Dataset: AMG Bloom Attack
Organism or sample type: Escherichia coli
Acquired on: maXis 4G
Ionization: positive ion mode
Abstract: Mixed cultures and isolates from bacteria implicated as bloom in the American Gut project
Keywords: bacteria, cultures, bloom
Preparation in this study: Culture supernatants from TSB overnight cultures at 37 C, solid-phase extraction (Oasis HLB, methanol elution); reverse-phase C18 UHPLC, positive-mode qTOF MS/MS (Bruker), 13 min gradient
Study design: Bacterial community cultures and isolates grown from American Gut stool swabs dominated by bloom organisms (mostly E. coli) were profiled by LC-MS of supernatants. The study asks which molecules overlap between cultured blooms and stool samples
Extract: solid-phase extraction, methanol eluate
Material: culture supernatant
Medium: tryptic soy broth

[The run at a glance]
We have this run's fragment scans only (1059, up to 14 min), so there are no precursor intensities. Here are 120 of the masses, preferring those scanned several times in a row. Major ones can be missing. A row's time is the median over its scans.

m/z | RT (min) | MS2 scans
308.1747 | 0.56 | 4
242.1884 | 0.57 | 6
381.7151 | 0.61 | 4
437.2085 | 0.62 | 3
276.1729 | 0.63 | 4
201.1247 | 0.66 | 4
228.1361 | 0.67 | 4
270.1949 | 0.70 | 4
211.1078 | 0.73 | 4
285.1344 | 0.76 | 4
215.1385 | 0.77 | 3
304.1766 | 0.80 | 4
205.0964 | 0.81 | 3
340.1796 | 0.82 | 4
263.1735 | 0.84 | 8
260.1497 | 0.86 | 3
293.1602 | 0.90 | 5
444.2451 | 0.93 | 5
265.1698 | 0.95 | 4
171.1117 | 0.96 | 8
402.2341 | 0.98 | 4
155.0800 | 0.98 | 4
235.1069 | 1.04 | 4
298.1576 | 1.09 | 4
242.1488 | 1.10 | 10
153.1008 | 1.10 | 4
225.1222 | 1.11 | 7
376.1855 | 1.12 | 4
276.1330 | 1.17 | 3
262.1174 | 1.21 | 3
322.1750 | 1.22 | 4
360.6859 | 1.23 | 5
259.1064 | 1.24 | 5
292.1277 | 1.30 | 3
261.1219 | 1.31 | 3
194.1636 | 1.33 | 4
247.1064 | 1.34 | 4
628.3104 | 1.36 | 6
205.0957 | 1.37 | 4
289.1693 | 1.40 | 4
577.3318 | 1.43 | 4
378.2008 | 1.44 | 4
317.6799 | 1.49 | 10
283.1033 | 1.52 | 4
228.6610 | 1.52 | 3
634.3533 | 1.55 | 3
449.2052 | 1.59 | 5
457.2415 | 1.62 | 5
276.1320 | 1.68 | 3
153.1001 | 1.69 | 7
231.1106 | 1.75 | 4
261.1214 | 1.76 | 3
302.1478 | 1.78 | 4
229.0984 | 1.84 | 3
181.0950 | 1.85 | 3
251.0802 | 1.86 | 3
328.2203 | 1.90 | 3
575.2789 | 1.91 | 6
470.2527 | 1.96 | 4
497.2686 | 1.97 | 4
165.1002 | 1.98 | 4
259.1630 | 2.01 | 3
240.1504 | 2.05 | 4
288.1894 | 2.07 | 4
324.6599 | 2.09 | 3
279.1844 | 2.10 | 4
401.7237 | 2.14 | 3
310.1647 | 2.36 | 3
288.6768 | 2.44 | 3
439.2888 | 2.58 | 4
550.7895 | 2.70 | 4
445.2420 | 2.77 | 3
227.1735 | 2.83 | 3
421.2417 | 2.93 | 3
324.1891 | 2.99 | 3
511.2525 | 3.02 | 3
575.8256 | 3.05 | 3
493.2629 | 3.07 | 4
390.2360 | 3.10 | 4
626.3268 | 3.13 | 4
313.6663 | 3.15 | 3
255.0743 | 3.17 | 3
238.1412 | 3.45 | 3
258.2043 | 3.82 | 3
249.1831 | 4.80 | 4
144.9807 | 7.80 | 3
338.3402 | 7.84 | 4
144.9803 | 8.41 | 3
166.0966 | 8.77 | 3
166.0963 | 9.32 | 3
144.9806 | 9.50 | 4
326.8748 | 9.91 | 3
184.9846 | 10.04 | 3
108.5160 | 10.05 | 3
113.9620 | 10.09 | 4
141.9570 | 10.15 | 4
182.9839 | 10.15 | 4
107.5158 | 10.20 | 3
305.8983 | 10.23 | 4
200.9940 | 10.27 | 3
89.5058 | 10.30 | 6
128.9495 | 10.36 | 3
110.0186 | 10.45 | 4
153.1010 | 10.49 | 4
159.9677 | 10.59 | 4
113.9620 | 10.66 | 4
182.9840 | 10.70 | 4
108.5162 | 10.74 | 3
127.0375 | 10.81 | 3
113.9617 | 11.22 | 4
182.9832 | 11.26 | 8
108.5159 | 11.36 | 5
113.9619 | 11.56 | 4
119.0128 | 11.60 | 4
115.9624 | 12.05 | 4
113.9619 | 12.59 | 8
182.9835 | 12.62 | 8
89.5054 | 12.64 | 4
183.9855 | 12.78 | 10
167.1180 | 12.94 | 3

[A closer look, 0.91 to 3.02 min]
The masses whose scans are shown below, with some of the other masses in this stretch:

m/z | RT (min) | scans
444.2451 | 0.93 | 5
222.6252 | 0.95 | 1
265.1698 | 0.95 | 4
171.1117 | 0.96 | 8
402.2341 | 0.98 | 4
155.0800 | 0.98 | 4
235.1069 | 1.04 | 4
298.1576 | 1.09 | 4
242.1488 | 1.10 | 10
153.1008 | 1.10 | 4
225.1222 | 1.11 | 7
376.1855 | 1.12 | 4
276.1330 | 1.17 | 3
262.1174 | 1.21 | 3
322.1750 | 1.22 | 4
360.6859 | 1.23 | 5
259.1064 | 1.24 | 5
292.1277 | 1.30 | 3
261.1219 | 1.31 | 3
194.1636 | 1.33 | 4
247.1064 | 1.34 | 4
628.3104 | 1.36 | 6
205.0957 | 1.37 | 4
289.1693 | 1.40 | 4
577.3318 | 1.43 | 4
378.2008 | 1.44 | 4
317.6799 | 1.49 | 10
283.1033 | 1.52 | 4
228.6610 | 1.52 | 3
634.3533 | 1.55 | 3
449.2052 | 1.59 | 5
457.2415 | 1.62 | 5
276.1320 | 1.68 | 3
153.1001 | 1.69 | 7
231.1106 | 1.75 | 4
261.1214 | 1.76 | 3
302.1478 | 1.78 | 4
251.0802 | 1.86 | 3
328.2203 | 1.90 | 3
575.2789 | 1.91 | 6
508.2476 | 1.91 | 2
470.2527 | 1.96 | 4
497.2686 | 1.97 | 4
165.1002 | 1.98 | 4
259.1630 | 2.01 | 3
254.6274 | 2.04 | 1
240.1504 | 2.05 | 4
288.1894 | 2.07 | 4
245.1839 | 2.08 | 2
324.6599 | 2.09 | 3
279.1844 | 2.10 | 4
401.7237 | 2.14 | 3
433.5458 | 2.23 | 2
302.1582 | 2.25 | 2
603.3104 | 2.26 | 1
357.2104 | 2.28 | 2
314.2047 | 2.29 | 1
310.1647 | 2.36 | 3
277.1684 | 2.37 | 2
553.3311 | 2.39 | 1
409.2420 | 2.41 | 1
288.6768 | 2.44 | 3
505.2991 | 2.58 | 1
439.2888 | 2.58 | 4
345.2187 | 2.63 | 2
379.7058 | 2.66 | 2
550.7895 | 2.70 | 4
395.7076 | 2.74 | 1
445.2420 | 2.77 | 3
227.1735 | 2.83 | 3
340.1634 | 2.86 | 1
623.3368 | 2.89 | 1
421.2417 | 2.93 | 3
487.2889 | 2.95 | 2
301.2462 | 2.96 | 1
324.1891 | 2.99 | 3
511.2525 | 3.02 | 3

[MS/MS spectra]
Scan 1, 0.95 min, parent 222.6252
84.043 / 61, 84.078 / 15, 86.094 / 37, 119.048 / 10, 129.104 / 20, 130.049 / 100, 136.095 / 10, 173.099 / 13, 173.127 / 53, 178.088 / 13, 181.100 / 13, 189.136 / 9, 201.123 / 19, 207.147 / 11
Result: No confident match or formula.

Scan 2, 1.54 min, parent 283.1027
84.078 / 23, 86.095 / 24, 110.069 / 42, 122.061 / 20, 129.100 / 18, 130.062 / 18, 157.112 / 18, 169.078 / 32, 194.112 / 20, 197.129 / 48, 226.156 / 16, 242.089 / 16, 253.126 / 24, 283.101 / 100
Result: Low-mass fragments fit 86.095 C5H12N+. Commonly read as 86.095 (leucine or isoleucine immonium), though other structures fit.

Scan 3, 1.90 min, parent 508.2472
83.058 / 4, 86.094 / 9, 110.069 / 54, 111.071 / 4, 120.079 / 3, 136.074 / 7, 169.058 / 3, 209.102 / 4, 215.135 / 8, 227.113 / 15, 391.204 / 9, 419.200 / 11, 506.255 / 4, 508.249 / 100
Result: Ion C22H34N7O7+, likely [M+H]+ of C22H33N7O7; structure open.

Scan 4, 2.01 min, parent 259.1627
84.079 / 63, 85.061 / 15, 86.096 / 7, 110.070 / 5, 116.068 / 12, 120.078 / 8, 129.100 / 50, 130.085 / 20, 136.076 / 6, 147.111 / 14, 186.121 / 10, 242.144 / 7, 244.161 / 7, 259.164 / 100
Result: The ion is C12H23N2O4+. A better scan would help confirm this.

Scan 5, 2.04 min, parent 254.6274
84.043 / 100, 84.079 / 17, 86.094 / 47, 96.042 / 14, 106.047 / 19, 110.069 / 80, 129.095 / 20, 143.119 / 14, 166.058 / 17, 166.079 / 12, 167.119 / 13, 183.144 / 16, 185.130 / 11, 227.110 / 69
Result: Unknown.

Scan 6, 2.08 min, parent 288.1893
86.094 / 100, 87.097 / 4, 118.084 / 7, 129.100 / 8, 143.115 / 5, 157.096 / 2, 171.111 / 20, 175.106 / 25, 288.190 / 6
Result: Ion formula probably C13H26N3O4+. A better scan would help confirm this. Much of the strong signal is not assigned to this ion.

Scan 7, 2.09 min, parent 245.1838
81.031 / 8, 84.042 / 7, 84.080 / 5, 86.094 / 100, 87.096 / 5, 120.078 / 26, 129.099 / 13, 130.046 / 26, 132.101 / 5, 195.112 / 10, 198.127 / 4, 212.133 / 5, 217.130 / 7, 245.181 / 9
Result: The ion is C12H25N2O3+. A better scan would help confirm this. Much of the strong signal is not assigned to this ion.

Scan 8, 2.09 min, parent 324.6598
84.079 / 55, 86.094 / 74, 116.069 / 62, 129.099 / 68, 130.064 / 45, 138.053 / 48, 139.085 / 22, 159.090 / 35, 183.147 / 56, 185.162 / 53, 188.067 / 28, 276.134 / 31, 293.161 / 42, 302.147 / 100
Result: Low-mass fragments fit 116.069 C5H10NO2+, 84.079 C5H10N+. Commonly read as 84.079 (lysine or pipecolate immonium), though other structures fit.

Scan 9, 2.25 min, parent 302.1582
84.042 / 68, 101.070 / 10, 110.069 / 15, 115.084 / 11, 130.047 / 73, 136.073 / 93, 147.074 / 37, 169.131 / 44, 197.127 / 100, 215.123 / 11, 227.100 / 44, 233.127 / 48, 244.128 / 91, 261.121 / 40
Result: Low-mass fragments fit 101.070 C4H9N2O+.

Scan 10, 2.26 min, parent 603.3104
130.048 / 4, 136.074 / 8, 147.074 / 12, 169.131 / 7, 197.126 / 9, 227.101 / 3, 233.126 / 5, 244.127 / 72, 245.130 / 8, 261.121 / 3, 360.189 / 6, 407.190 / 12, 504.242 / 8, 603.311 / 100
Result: Likely CC(C)C(N)C(=O)N1CCCC1C(=O)NC(Cc1ccc(O)cc1)C(=O)N1CCCC1C(=O)NC(CCC(N)=O)C(=O)O or a close isomer (C29H42N6O8, [M+H]+). (p = 0.77). Class: Polypeptides.
Peak formulas, by exact mass:
603.311: C29H43N6O8+ precursor
504.242: C24H34N5O7+ loss of C5H9NO
227.101: C10H15N2O4+

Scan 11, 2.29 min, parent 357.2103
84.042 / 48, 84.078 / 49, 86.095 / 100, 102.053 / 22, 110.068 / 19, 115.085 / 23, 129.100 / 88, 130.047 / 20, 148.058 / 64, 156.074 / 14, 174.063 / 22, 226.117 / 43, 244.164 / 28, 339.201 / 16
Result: Ion C16H29N4O5+, likely [M+H]+ of C16H28N4O5; structure open. (p = 0.79).
Peak formulas, by exact mass:
339.201: C16H27N4O4+ loss of H2O
244.164: C11H22N3O3+
226.117: C10H16N3O3+
115.085: C5H11N2O+
86.095: C5H12N+

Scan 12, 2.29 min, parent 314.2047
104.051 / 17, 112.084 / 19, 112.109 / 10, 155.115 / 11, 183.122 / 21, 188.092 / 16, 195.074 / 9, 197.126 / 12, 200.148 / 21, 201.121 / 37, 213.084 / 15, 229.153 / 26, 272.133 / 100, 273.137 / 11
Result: Ion formula probably C15H28N3O4+. A better scan would help confirm this.

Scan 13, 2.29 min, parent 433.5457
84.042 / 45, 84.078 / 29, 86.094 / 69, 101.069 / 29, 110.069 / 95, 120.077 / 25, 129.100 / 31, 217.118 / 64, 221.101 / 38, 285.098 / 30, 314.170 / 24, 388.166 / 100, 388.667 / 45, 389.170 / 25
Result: Low-mass fragments fit 101.069 C4H9N2O+.

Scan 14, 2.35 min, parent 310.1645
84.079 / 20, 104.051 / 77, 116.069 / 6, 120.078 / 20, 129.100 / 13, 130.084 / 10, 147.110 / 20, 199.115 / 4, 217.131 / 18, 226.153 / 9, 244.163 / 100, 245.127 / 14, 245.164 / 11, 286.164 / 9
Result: Ion formula probably C16H24NO5+. May be an in-source fragment.

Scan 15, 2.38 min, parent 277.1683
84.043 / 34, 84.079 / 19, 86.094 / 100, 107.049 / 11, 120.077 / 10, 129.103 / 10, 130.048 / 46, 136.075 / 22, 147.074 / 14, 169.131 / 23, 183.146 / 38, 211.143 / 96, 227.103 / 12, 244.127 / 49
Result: No annotation.

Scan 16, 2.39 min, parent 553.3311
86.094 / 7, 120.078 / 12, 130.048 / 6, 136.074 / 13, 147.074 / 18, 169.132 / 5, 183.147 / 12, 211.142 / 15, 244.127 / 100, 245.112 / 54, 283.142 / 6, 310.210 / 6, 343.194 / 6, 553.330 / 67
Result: [M+H]+ of C26H44N6O7; a weak lead is CC(C)CC(N)C(=O)N1CCCC1C(=O)NC(C(=O)N1CCCC1C(=O)NC(CCC(N)=O)C(=O)O)C(C)C or something close to it. (p = 0.58).
Peak formulas, by exact mass:
553.330: C26H45N6O7+ precursor
169.132: C9H17N2O+

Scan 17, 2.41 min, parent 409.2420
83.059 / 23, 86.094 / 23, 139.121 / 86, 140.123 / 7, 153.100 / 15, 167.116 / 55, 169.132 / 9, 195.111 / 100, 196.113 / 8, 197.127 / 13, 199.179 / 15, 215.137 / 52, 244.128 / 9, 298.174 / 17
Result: Ion C20H33N4O5+, likely [M+H]+ of C20H32N4O5; structure open. A better scan would help confirm this. (p = 0.87).
Possible structures for C20H32N4O5 [M+H]+ (probability):
CC(C)C(NC(=O)C1CCCN1C(=O)C1CCCN1C(=O)C1CCCN1)C(=O)O (in silico) 0.06
CC(C)C(NC(=O)C1CCCN1C(=O)C1CCCN1)C(=O)N1CCCC1C(=O)O (in silico) 0.04
something else 0.90
Peak formulas, by exact mass:
298.174: C14H24N3O4+
244.128: C10H18N3O4+
215.137: C10H19N2O3+
199.179: C11H23N2O+
197.127: C10H17N2O2+
195.111: C10H15N2O2+
169.132: C9H17N2O+
167.116: C9H15N2O+
83.059: C4H7N2+

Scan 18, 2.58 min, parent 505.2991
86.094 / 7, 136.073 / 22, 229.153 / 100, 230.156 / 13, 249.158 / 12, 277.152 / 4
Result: [M+H]+ of C26H40N4O6; a weak lead is CCC(C)C(NC(=O)C1CCCN1C(=O)C(NC(=O)C(N)Cc1ccc(O)cc1)C(C)CC)C(=O)O or something close to it. (p = 0.53). Class: Polypeptides.
Possible structures for C26H40N4O6 [M+H]+ (probability):
CCC(C)C(NC(=O)C1CCCN1C(=O)C(NC(=O)C(N)Cc1ccc(O)cc1)C(C)CC)C(=O)O 0.38
CCC(C)C(NC(=O)C1CCCN1C(=O)C(CC(C)C)NC(=O)C(N)Cc1ccc(O)cc1)C(=O)O (in silico) 0.03
CCC(C)C(NC(=O)C(N)Cc1ccc(O)cc1)C(=O)N1CCCC1C(=O)NC(CC(C)C)C(=O)O (in silico) 0.03
something else 0.56
Peak formulas, by exact mass:
229.153: C11H21N2O3+

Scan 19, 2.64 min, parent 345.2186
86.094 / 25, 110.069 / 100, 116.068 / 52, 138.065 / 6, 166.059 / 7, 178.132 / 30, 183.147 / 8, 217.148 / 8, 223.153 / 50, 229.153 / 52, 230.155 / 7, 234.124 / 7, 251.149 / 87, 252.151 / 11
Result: Likely magnesium adduct ion: MgC13H34N2O5Na+. (p = 0.51)

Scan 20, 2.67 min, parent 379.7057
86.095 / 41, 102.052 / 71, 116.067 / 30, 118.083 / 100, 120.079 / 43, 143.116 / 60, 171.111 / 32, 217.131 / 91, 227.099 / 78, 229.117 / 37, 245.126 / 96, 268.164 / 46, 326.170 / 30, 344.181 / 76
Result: Low-mass fragments fit 86.095 C5H12N+. Commonly read as 86.095 (leucine or isoleucine immonium), though other structures fit.

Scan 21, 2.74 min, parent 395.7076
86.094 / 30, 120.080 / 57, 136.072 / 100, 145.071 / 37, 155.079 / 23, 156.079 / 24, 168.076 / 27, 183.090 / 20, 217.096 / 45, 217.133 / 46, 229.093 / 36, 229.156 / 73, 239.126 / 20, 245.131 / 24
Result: Not annotated.

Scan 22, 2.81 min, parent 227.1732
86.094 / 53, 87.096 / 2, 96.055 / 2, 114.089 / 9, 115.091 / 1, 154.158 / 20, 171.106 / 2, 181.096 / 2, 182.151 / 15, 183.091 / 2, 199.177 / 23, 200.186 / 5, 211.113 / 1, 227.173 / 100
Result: The ion is C12H23N2O2+. A better scan would help confirm this.

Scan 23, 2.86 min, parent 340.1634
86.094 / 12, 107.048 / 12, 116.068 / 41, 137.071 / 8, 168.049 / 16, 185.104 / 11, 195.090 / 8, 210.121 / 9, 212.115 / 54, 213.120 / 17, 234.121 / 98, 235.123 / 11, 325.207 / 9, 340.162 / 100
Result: Ion C19H22N3O3+, likely [M+H]+ of C19H21N3O3; structure open. A better scan would help confirm this. (p = 0.73).
Peak formulas, by exact mass:
340.162: C19H22N3O3+ precursor
234.121: C12H16N3O2+
195.090: C13H11N2+
137.071: C7H9N2O+

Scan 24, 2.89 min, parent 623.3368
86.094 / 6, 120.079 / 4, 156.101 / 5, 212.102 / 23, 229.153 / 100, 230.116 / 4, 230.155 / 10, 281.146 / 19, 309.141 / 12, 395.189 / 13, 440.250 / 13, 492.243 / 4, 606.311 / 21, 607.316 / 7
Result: Ion C29H47N6O9+, likely [M+H]+ of C29H46N6O9; structure open. (p = 0.80).
Peak formulas, by exact mass:
606.311: C29H44N5O9+ loss of NH3
281.146: C9H21N4O6+
229.153: C11H21N2O3+
212.102: C9H14N3O3+
156.101: C8H14NO2+

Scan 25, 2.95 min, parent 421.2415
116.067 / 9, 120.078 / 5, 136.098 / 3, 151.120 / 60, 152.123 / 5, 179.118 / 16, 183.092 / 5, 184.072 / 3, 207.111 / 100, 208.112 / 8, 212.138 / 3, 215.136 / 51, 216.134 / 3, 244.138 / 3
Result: Ion C21H33N4O5+, likely [M+H]+ of C21H32N4O5; structure open. (p = 0.81). Class: Carboxylic acids and derivatives.
Peak formulas, by exact mass:
207.111: C11H15N2O2+
183.092: C12H11N2+
179.118: C10H15N2O+
151.120: C4H15N4O2+

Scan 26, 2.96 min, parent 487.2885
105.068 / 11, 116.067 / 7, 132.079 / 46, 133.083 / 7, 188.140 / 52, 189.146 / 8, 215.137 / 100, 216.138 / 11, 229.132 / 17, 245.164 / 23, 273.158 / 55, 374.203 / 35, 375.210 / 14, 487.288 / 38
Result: Ion C26H39N4O5+, likely [M+H]+ of C26H38N4O5; structure open. (p = 0.76).
Peak formulas, by exact mass:
487.288: C26H39N4O5+ precursor
374.203: C20H28N3O4+
273.158: C16H21N2O2+
245.164: C15H21N2O+
229.132: C14H17N2O+
215.137: C10H19N2O3+
132.079: C9H10N+
105.068: C8H9+

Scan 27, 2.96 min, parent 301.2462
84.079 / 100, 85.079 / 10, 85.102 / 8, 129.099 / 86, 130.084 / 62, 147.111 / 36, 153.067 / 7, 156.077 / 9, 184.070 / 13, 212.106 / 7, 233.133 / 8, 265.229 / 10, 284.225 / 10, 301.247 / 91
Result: The ion is C16H33N2O3+. A better scan would help confirm this.

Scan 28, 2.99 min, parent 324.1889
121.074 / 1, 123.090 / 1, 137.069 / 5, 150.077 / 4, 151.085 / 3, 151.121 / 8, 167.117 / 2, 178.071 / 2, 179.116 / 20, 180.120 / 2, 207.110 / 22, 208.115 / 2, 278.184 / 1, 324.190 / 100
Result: Ion C16H26N3O4+, likely [M+H]+ of C16H25N3O4; structure open. (p = 0.89). Class: Carboxylic acids and derivatives.
Peak formulas, by exact mass:
324.190: C16H26N3O4+ precursor
278.184: C15H24N3O2+ loss of CH2O2
207.110: C11H15N2O2+
179.116: C10H15N2O+
167.117: C9H15N2O+
151.085: C8H11N2O+
150.077: C5H12NO4+
137.069: C7H9N2O+

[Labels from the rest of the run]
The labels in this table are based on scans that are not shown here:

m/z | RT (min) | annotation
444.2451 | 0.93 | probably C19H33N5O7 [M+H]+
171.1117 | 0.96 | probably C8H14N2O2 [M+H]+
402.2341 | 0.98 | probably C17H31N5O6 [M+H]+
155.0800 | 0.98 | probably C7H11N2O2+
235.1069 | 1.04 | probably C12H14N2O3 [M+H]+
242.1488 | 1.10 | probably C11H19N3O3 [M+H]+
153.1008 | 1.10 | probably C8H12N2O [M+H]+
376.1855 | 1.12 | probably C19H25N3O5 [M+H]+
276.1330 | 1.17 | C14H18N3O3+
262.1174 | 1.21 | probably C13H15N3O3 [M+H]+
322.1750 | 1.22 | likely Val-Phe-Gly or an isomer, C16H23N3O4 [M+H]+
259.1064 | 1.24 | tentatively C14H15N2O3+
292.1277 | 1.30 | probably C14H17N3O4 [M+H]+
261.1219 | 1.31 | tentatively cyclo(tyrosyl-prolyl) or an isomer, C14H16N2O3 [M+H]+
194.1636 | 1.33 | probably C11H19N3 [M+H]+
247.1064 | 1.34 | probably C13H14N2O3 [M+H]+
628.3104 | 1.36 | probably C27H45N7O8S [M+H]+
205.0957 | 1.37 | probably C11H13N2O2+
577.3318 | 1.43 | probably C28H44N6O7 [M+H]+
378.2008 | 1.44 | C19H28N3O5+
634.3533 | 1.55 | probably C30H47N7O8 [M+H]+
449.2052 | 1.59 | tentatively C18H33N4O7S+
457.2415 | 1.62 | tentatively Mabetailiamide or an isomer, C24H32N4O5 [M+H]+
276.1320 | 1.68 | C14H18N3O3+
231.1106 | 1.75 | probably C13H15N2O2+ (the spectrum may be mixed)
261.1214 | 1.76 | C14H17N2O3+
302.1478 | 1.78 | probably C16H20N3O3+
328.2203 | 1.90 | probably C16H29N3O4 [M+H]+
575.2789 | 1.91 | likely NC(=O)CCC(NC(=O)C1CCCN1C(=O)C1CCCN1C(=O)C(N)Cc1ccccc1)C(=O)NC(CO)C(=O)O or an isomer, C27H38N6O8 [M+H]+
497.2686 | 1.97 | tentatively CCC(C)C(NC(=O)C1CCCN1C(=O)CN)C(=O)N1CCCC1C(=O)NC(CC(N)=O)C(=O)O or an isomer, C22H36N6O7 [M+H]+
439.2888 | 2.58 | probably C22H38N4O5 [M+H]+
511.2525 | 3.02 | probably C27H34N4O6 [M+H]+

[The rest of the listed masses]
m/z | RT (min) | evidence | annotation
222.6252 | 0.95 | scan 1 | unassigned
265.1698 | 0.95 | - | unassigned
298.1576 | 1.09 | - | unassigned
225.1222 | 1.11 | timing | probably [M+H-NH3]+ of the molecule that gives 242.1488 (C11H19N3O3)
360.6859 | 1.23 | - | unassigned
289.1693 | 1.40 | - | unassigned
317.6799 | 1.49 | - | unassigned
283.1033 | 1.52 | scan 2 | unassigned
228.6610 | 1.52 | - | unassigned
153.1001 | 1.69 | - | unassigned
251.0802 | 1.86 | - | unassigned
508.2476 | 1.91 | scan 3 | probably C22H33N7O7 [M+H]+
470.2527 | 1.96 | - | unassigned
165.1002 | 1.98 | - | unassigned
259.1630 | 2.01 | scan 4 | probably C12H23N2O4+
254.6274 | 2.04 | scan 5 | unassigned
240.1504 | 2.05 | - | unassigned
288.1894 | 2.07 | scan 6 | tentatively C13H26N3O4+ (the spectrum may be mixed)
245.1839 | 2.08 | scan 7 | probably C12H25N2O3+ (the spectrum may be mixed)
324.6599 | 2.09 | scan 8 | unassigned
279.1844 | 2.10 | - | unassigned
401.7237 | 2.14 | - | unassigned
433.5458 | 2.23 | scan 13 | unassigned
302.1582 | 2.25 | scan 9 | unassigned
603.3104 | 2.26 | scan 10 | likely CC(C)C(N)C(=O)N1CCCC1C(=O)NC(Cc1ccc(O)cc1)C(=O)N1CCCC1C(=O)NC(CCC(N)=O)C(=O)O or an isomer, C29H42N6O8 [M+H]+
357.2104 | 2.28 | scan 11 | probably C16H28N4O5 [M+H]+
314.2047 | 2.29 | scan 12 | tentatively C15H28N3O4+
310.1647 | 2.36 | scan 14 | tentatively C16H24NO5+
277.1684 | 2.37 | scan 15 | unassigned
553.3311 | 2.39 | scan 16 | tentatively CC(C)CC(N)C(=O)N1CCCC1C(=O)NC(C(=O)N1CCCC1C(=O)NC(CCC(N)=O)C(=O)O)C(C)C or an isomer, C26H44N6O7 [M+H]+
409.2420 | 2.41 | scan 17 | probably C20H32N4O5 [M+H]+
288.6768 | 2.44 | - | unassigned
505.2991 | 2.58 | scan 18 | tentatively CCC(C)C(NC(=O)C1CCCN1C(=O)C(NC(=O)C(N)Cc1ccc(O)cc1)C(C)CC)C(=O)O or an isomer, C26H40N4O6 [M+H]+
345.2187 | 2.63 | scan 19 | probably a magnesium adduct ion
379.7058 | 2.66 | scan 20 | unassigned
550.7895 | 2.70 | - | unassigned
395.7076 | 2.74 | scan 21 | unassigned
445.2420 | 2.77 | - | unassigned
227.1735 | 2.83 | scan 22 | probably C12H23N2O2+
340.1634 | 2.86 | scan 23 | probably C19H21N3O3 [M+H]+
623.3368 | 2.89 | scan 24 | probably C29H46N6O9 [M+H]+
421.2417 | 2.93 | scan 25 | probably C21H32N4O5 [M+H]+
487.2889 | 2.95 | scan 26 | probably C26H38N4O5 [M+H]+
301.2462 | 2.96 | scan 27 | probably C16H33N2O3+
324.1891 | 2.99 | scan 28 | probably C16H25N3O4 [M+H]+

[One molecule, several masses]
- At 1.10 min, 2 masses probably come from one molecule, C11H19N3O3: 242.1488 [M+H]+ and 225.1222 [M+H-NH3]+.